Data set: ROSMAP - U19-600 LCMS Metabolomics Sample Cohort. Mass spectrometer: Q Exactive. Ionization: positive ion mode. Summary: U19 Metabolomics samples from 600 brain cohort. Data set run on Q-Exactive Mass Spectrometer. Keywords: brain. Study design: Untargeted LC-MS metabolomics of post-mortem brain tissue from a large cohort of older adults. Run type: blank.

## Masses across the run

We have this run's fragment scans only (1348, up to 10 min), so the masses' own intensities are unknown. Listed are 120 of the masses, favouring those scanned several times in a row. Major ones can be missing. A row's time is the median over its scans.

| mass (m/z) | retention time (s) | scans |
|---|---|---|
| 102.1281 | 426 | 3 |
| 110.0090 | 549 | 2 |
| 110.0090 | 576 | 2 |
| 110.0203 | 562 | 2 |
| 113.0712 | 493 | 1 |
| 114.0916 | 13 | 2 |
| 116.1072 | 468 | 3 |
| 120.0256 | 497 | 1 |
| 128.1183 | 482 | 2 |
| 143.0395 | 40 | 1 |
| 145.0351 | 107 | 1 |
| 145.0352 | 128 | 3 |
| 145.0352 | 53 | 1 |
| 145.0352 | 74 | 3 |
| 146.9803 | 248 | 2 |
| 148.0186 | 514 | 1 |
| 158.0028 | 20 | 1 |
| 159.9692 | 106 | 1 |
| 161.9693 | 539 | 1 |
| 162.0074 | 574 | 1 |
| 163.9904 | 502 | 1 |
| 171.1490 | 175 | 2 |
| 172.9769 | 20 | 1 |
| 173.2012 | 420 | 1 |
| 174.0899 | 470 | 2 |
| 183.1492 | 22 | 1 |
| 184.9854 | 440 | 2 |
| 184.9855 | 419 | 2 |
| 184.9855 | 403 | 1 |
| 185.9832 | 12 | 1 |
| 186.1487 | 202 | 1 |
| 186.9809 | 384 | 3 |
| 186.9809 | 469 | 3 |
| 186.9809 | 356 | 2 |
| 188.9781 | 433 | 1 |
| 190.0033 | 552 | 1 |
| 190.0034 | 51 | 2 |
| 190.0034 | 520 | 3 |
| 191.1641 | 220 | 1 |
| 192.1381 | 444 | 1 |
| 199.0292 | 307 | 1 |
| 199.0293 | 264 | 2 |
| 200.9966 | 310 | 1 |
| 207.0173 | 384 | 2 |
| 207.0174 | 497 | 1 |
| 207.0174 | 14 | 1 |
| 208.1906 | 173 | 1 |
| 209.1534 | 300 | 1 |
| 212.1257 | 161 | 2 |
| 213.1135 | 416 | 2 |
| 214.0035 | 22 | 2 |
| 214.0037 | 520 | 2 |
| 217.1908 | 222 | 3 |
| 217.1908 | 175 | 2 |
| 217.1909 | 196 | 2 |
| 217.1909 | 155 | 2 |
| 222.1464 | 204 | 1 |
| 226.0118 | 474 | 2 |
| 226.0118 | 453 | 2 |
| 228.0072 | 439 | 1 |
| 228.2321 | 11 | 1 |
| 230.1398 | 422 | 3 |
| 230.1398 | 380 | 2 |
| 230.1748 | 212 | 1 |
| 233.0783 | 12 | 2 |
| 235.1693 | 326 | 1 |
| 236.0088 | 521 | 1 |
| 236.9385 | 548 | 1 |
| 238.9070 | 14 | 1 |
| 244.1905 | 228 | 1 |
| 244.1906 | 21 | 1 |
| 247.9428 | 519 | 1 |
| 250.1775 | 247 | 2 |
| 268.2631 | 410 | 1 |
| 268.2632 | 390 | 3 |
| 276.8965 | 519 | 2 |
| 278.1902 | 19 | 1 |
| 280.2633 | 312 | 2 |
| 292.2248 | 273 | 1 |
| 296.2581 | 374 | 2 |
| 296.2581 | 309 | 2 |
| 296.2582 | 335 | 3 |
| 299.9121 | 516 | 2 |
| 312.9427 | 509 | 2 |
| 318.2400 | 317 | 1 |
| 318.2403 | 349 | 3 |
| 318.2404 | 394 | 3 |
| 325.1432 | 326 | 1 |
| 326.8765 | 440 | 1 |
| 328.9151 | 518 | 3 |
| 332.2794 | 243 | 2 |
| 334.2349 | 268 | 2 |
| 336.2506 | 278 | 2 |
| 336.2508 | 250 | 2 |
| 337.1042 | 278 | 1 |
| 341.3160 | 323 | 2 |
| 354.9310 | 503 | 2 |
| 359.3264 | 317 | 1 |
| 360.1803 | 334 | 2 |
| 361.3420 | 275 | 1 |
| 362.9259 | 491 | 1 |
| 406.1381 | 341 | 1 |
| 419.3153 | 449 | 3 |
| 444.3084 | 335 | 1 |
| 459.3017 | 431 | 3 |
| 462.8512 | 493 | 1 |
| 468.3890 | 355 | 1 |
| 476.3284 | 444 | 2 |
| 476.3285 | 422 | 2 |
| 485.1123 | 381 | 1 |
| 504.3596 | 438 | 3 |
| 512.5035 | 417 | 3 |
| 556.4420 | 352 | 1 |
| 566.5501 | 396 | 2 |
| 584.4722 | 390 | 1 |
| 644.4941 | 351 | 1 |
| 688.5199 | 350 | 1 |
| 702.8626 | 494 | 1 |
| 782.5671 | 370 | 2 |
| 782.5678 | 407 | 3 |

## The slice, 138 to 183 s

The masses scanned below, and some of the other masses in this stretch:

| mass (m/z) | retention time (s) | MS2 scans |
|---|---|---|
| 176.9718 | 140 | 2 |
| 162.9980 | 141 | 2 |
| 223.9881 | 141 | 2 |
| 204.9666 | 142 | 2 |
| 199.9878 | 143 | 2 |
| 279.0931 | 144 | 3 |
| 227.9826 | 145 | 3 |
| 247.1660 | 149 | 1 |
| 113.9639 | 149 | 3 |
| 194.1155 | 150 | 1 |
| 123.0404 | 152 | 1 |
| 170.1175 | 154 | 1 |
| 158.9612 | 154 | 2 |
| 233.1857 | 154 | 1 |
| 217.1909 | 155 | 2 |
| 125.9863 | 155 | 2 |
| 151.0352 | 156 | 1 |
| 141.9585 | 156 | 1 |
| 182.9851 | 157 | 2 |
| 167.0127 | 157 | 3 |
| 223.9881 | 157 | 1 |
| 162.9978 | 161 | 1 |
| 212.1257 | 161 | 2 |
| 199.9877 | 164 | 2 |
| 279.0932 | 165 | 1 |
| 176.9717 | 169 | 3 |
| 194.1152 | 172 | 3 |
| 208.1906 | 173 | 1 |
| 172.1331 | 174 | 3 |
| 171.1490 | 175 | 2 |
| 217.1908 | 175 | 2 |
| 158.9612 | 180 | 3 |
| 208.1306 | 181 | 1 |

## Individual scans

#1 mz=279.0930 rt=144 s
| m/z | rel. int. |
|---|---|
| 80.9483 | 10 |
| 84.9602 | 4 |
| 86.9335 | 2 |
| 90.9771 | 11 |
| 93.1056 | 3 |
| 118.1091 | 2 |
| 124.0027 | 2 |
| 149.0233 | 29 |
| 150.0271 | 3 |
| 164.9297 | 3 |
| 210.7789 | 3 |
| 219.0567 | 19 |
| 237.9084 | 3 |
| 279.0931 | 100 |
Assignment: Tentative composition C18H16OP+.

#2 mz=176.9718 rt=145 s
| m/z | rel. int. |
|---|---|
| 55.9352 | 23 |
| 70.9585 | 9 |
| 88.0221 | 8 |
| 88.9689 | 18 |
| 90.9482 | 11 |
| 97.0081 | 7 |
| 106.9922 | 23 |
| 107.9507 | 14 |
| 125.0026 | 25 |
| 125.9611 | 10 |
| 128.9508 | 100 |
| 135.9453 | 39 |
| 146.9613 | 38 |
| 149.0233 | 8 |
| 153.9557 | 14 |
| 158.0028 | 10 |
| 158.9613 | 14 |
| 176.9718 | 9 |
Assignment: Likely inorganic or metal-containing ion.

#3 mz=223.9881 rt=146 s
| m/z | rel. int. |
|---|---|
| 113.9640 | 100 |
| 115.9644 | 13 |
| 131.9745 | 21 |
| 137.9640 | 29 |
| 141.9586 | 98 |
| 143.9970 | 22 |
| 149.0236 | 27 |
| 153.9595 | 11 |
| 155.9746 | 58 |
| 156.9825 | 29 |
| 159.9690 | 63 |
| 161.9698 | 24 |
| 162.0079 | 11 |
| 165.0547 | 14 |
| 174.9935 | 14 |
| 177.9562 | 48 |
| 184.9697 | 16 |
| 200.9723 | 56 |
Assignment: Likely inorganic or metal-containing ion.

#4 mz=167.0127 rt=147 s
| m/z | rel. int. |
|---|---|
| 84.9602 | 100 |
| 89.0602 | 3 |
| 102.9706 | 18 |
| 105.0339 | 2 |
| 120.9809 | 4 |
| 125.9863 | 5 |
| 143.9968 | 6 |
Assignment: Likely inorganic or metal-containing ion.

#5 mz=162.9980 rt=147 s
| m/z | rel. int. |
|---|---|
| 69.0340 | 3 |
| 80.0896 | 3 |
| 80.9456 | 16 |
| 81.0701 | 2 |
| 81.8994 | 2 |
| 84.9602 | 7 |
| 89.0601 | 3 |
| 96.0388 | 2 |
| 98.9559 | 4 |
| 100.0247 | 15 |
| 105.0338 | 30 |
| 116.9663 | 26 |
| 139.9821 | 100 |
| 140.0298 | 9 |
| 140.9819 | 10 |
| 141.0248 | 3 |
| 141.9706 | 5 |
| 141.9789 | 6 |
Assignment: Likely inorganic or metal-containing ion.

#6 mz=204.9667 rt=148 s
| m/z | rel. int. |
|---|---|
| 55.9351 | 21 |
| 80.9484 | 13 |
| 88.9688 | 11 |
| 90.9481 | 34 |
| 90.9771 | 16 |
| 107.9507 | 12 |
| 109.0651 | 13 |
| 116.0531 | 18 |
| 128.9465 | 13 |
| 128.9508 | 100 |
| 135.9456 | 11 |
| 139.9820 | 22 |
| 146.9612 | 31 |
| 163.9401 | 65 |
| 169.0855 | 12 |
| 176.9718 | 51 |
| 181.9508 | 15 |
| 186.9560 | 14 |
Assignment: Likely inorganic or metal-containing ion.

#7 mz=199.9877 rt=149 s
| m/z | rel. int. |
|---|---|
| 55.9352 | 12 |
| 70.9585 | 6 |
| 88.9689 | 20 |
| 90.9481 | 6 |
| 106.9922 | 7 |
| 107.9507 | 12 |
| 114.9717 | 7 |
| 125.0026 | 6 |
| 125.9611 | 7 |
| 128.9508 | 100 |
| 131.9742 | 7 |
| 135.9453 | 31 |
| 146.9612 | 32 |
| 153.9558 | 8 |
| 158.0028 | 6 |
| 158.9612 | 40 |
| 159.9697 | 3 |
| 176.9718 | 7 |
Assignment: Likely inorganic or metal-containing ion.

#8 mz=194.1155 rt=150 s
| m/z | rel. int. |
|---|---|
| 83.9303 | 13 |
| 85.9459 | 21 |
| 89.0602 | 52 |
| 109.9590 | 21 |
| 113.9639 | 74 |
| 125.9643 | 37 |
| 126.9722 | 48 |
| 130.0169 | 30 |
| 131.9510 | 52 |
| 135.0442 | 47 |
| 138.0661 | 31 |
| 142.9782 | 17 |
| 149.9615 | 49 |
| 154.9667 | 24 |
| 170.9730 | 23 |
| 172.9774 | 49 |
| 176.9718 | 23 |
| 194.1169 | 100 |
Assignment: Likely inorganic or metal-containing ion. A better scan would help confirm this.

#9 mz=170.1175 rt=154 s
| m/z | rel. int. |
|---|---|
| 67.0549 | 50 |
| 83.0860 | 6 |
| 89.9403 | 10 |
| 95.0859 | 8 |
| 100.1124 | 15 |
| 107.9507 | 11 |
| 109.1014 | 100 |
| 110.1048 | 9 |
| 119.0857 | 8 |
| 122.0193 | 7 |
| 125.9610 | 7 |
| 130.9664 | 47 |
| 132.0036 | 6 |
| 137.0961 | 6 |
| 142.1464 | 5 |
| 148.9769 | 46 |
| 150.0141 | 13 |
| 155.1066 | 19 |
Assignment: Ion C9H16NO2+, likely [M+H]+ of C9H15NO2; structure open.
Annotated peaks: 67.0549 C5H7+; 83.0860 C6H11+; 95.0859 C7H11+; 100.1124 C6H14N+; 109.1014 C8H13+
Candidates for C9H15NO2 [M+H]+, with the chance of each: [(2E,4E)-octa-2,4-dienyl] carbamate, CCCC=CC=CCOC(N)=O (0.10); none of these (0.90)

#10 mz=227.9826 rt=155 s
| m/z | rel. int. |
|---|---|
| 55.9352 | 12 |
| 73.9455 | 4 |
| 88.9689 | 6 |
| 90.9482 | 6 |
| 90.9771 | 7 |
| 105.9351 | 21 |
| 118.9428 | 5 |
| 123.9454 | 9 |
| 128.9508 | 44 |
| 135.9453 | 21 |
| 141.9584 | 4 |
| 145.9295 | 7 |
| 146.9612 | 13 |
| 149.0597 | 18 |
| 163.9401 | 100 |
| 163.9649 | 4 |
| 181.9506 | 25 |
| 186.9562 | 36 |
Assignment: Likely inorganic or metal-containing ion.

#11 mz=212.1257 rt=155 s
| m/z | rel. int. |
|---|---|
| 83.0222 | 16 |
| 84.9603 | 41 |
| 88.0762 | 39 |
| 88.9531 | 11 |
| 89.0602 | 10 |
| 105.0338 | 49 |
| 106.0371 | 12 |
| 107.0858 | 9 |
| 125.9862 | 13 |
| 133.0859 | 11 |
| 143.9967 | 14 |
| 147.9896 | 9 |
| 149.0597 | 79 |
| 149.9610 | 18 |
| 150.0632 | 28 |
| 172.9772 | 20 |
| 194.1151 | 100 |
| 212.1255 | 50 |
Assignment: Precursor loses H2O to 194.1151.

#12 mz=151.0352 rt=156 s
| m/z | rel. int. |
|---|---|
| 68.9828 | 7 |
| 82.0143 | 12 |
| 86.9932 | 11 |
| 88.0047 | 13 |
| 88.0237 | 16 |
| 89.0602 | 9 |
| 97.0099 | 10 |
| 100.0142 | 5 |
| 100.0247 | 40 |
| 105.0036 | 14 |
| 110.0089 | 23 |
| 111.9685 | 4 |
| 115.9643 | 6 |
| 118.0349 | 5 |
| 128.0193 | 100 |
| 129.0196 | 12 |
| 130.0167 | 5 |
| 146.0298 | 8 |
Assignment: Probably not a sample metabolite as such: magnesium adduct ion, MgC5H7N2O2+.

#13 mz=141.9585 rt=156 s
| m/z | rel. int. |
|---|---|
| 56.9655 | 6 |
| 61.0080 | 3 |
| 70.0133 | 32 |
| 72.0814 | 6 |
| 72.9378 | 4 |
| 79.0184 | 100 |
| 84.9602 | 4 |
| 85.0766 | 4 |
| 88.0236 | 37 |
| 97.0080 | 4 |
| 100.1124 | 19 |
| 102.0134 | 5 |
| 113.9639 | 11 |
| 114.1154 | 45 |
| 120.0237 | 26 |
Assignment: Probably not a sample metabolite as such: iron adduct ion, FeC3H4NO2+. A better scan would help confirm this.

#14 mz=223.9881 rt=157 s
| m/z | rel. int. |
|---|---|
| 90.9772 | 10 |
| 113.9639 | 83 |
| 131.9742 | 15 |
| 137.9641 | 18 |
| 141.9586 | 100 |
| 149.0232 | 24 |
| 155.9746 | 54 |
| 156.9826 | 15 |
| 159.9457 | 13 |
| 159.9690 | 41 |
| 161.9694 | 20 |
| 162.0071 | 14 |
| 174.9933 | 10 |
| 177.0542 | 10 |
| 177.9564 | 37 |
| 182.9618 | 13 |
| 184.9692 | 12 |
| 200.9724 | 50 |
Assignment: Likely inorganic or metal-containing ion.

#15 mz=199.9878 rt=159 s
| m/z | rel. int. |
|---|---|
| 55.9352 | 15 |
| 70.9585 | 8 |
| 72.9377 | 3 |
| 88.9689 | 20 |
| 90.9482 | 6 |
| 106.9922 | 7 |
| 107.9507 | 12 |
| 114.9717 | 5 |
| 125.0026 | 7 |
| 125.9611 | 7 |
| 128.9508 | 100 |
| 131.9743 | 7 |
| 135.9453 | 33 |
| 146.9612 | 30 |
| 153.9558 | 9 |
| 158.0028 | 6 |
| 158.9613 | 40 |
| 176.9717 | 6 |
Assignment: Likely inorganic or metal-containing ion.

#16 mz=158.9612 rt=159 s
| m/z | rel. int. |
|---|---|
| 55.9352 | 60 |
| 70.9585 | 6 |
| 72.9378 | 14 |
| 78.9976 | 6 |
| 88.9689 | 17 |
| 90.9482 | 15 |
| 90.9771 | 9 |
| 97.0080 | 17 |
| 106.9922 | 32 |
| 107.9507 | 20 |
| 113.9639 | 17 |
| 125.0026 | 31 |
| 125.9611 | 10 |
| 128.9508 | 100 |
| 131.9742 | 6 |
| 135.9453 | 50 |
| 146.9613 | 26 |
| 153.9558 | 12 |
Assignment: Likely inorganic or metal-containing ion.

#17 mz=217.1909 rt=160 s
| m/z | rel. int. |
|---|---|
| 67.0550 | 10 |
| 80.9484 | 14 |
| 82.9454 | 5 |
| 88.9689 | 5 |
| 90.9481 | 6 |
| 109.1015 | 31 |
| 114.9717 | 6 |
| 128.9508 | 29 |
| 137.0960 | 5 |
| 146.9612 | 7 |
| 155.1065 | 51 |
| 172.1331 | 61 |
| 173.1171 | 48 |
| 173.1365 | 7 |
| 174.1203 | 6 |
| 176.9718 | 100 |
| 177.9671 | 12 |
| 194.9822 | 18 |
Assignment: Precursor loses C2H7N to 172.1331.

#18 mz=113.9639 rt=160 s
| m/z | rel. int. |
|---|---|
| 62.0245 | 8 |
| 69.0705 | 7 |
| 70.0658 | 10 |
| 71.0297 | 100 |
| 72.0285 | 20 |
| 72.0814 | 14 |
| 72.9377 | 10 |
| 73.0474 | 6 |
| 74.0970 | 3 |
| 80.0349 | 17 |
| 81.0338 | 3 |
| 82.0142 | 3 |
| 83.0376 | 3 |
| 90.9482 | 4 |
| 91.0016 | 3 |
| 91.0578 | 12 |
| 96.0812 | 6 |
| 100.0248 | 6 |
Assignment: Probably not a sample metabolite as such: iron adduct ion, FeC2H4NO+. A better scan would help confirm this.

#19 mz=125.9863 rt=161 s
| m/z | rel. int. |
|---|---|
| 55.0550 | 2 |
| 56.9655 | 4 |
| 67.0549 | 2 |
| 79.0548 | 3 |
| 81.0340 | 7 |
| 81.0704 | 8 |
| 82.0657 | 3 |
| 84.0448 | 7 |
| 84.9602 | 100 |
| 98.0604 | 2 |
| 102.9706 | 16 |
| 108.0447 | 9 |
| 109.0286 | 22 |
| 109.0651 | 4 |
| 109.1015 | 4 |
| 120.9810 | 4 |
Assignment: Probably not a sample metabolite as such: calcium adduct ion, CaC3H4NO2+.

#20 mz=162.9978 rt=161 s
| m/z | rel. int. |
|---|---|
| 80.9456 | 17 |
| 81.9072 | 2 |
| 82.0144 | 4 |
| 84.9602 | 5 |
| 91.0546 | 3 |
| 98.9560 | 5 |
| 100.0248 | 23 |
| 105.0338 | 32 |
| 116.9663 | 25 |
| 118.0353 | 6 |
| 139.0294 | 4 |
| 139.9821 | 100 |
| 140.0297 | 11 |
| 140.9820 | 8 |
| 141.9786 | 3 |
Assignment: Likely inorganic or metal-containing ion.

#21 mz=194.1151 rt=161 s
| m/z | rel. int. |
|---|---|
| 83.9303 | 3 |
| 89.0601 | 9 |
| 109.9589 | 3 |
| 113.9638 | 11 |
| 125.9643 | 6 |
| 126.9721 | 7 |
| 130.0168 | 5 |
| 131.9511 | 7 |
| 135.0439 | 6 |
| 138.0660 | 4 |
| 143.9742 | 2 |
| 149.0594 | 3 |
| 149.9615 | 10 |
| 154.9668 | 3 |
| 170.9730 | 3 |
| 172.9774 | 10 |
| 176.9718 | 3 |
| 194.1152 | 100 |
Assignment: Likely inorganic or metal-containing ion. A better scan would help confirm this.

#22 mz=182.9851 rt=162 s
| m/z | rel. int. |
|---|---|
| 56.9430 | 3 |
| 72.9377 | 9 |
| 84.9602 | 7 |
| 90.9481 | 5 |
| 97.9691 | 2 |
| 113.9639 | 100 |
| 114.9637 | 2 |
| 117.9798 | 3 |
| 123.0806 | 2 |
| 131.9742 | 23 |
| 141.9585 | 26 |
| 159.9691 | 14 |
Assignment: Likely inorganic or metal-containing ion.

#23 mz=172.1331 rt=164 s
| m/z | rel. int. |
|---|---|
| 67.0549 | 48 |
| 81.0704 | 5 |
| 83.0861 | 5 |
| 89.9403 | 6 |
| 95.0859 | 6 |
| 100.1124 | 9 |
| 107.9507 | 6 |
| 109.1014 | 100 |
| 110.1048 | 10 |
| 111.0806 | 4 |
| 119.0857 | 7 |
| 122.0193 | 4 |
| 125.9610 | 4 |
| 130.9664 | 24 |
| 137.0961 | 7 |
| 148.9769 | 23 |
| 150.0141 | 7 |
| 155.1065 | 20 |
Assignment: Ion C9H18NO2+, likely [M+NH4]+ of C9H14O2; structure open.
Annotated peaks: 67.0549 C5H7+; 81.0704 C6H9+; 83.0861 C6H11+; 95.0859 C7H11+; 109.1014 C8H13+; 111.0806 C7H11O+; 119.0857 C9H11+; 137.0961 C9H13O+; 155.1065 C9H15O2+

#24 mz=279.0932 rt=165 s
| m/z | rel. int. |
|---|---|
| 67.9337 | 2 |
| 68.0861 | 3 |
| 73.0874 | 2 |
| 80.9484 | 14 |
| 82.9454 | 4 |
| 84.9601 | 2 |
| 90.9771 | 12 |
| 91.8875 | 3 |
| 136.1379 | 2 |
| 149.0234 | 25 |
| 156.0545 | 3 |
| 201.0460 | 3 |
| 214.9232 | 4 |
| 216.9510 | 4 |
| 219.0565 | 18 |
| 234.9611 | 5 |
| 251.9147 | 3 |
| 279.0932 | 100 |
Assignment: Tentative composition C18H16OP+.

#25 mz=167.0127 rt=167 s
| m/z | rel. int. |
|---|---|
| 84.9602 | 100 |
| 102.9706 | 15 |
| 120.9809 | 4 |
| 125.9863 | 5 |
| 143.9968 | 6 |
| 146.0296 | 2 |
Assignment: Likely inorganic or metal-containing ion.

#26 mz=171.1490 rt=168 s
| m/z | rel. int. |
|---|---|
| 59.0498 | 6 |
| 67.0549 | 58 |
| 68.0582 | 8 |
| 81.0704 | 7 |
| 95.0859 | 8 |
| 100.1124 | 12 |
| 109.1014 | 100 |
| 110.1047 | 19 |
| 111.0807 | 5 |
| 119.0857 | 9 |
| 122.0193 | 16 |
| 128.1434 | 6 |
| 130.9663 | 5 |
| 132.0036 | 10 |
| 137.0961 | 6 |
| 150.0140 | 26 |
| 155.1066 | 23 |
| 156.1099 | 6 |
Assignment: Ion C9H19N2O+, likely [M+H]+ of C9H18N2O; structure open.
Annotated peaks: 59.0498 C3H7O+; 67.0549 C5H7+; 81.0704 C6H9+; 95.0859 C7H11+; 100.1124 C6H14N+; 109.1014 C8H13+; 111.0807 C7H11O+; 128.1434 C8H18N+

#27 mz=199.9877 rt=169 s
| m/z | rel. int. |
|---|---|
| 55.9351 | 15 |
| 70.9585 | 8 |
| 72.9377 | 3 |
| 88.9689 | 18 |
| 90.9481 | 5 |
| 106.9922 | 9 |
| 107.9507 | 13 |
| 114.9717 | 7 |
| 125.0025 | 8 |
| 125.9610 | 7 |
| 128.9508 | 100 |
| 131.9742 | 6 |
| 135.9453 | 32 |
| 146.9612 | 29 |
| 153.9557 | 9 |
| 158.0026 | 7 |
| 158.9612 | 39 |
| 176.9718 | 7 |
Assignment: Likely inorganic or metal-containing ion.

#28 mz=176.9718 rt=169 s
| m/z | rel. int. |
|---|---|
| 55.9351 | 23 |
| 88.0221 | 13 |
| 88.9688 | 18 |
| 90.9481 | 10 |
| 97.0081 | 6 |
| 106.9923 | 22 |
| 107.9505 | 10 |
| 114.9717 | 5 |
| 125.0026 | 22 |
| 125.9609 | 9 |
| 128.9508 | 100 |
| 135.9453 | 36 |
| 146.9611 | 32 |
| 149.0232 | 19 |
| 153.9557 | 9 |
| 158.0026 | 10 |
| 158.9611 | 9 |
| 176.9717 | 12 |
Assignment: Likely inorganic or metal-containing ion.

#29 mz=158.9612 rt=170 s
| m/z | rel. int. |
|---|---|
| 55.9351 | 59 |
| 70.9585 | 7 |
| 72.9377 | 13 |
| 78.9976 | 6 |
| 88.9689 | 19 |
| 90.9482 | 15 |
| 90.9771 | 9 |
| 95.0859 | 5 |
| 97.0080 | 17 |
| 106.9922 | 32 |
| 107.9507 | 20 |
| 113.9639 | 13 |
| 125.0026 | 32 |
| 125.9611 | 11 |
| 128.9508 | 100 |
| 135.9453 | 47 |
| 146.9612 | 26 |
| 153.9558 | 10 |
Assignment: Likely inorganic or metal-containing ion.

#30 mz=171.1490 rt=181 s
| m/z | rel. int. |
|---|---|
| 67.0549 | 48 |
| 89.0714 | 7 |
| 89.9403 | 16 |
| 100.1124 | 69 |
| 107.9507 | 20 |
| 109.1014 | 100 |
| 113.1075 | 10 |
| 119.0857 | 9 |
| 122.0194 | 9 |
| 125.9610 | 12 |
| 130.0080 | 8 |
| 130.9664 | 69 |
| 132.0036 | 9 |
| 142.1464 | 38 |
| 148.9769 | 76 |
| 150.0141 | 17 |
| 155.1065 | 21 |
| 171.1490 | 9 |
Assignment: Composition C9H19N2O+; not identified further. This ion alone may not settle the call.
Annotated peaks: 67.0549 C5H7+; 89.0714 C3H9N2O+; 100.1124 C6H14N+; 109.1014 C8H13+; 113.1075 C6H13N2+; 171.1490 C9H19N2O+ (precursor)

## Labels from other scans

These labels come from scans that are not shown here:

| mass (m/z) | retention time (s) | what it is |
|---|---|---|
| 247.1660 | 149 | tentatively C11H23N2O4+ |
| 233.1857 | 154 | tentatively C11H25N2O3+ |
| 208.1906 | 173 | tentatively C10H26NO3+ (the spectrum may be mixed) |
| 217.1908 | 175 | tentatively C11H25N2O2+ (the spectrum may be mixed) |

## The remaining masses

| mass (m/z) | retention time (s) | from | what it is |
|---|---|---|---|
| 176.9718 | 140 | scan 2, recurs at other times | probably an inorganic or metal-containing ion (perhaps background, or a peak's tail) |
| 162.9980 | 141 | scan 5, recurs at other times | probably an inorganic or metal-containing ion (perhaps background, or a peak's tail) |
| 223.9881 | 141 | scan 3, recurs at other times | probably an inorganic or metal-containing ion (perhaps background, or a peak's tail) |
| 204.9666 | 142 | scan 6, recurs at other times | probably an inorganic or metal-containing ion (perhaps background, or a peak's tail) |
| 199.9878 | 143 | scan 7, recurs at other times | probably an inorganic or metal-containing ion (perhaps background, or a peak's tail) |
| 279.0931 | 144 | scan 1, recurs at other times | tentatively C18H16OP+ (perhaps background, or a peak's tail) |
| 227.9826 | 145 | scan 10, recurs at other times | probably an inorganic or metal-containing ion (perhaps background, or a peak's tail) |
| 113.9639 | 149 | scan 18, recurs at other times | probably an iron adduct ion (perhaps background, or a peak's tail) |
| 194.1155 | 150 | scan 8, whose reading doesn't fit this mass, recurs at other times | unknown (perhaps background, or a peak's tail) |
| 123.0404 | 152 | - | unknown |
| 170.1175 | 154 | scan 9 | probably C9H15NO2 [M+H]+ |
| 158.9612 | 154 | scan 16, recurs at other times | probably an inorganic or metal-containing ion (perhaps background, or a peak's tail) |
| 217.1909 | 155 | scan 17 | unknown |
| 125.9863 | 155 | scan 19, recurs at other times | probably a calcium adduct ion (perhaps background, or a peak's tail) |
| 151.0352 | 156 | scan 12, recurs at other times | probably a magnesium adduct ion (perhaps background, or a peak's tail) |
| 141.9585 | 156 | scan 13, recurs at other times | probably an iron adduct ion (perhaps background, or a peak's tail) |
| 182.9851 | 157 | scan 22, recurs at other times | probably an inorganic or metal-containing ion (perhaps background, or a peak's tail) |
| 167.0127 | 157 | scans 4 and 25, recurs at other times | probably an inorganic or metal-containing ion (perhaps background, or a peak's tail) |
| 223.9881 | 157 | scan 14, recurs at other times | probably an inorganic or metal-containing ion (perhaps background, or a peak's tail) |
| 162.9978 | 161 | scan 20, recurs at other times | probably an inorganic or metal-containing ion (perhaps background, or a peak's tail) |
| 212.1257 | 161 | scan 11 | unknown |
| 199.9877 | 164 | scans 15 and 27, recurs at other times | probably an inorganic or metal-containing ion (perhaps background, or a peak's tail) |
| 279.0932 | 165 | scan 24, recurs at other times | tentatively C18H16OP+ (perhaps background, or a peak's tail) |
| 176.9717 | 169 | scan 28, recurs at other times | probably an inorganic or metal-containing ion (perhaps background, or a peak's tail) |
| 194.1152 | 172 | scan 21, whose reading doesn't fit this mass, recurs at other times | unknown (perhaps background, or a peak's tail) |
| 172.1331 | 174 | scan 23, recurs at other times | probably C9H14O2 [M+NH4]+ (perhaps background, or a peak's tail) |
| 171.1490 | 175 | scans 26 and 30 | probably C9H18N2O [M+H]+ |
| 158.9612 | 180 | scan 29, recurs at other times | probably an inorganic or metal-containing ion (perhaps background, or a peak's tail) |
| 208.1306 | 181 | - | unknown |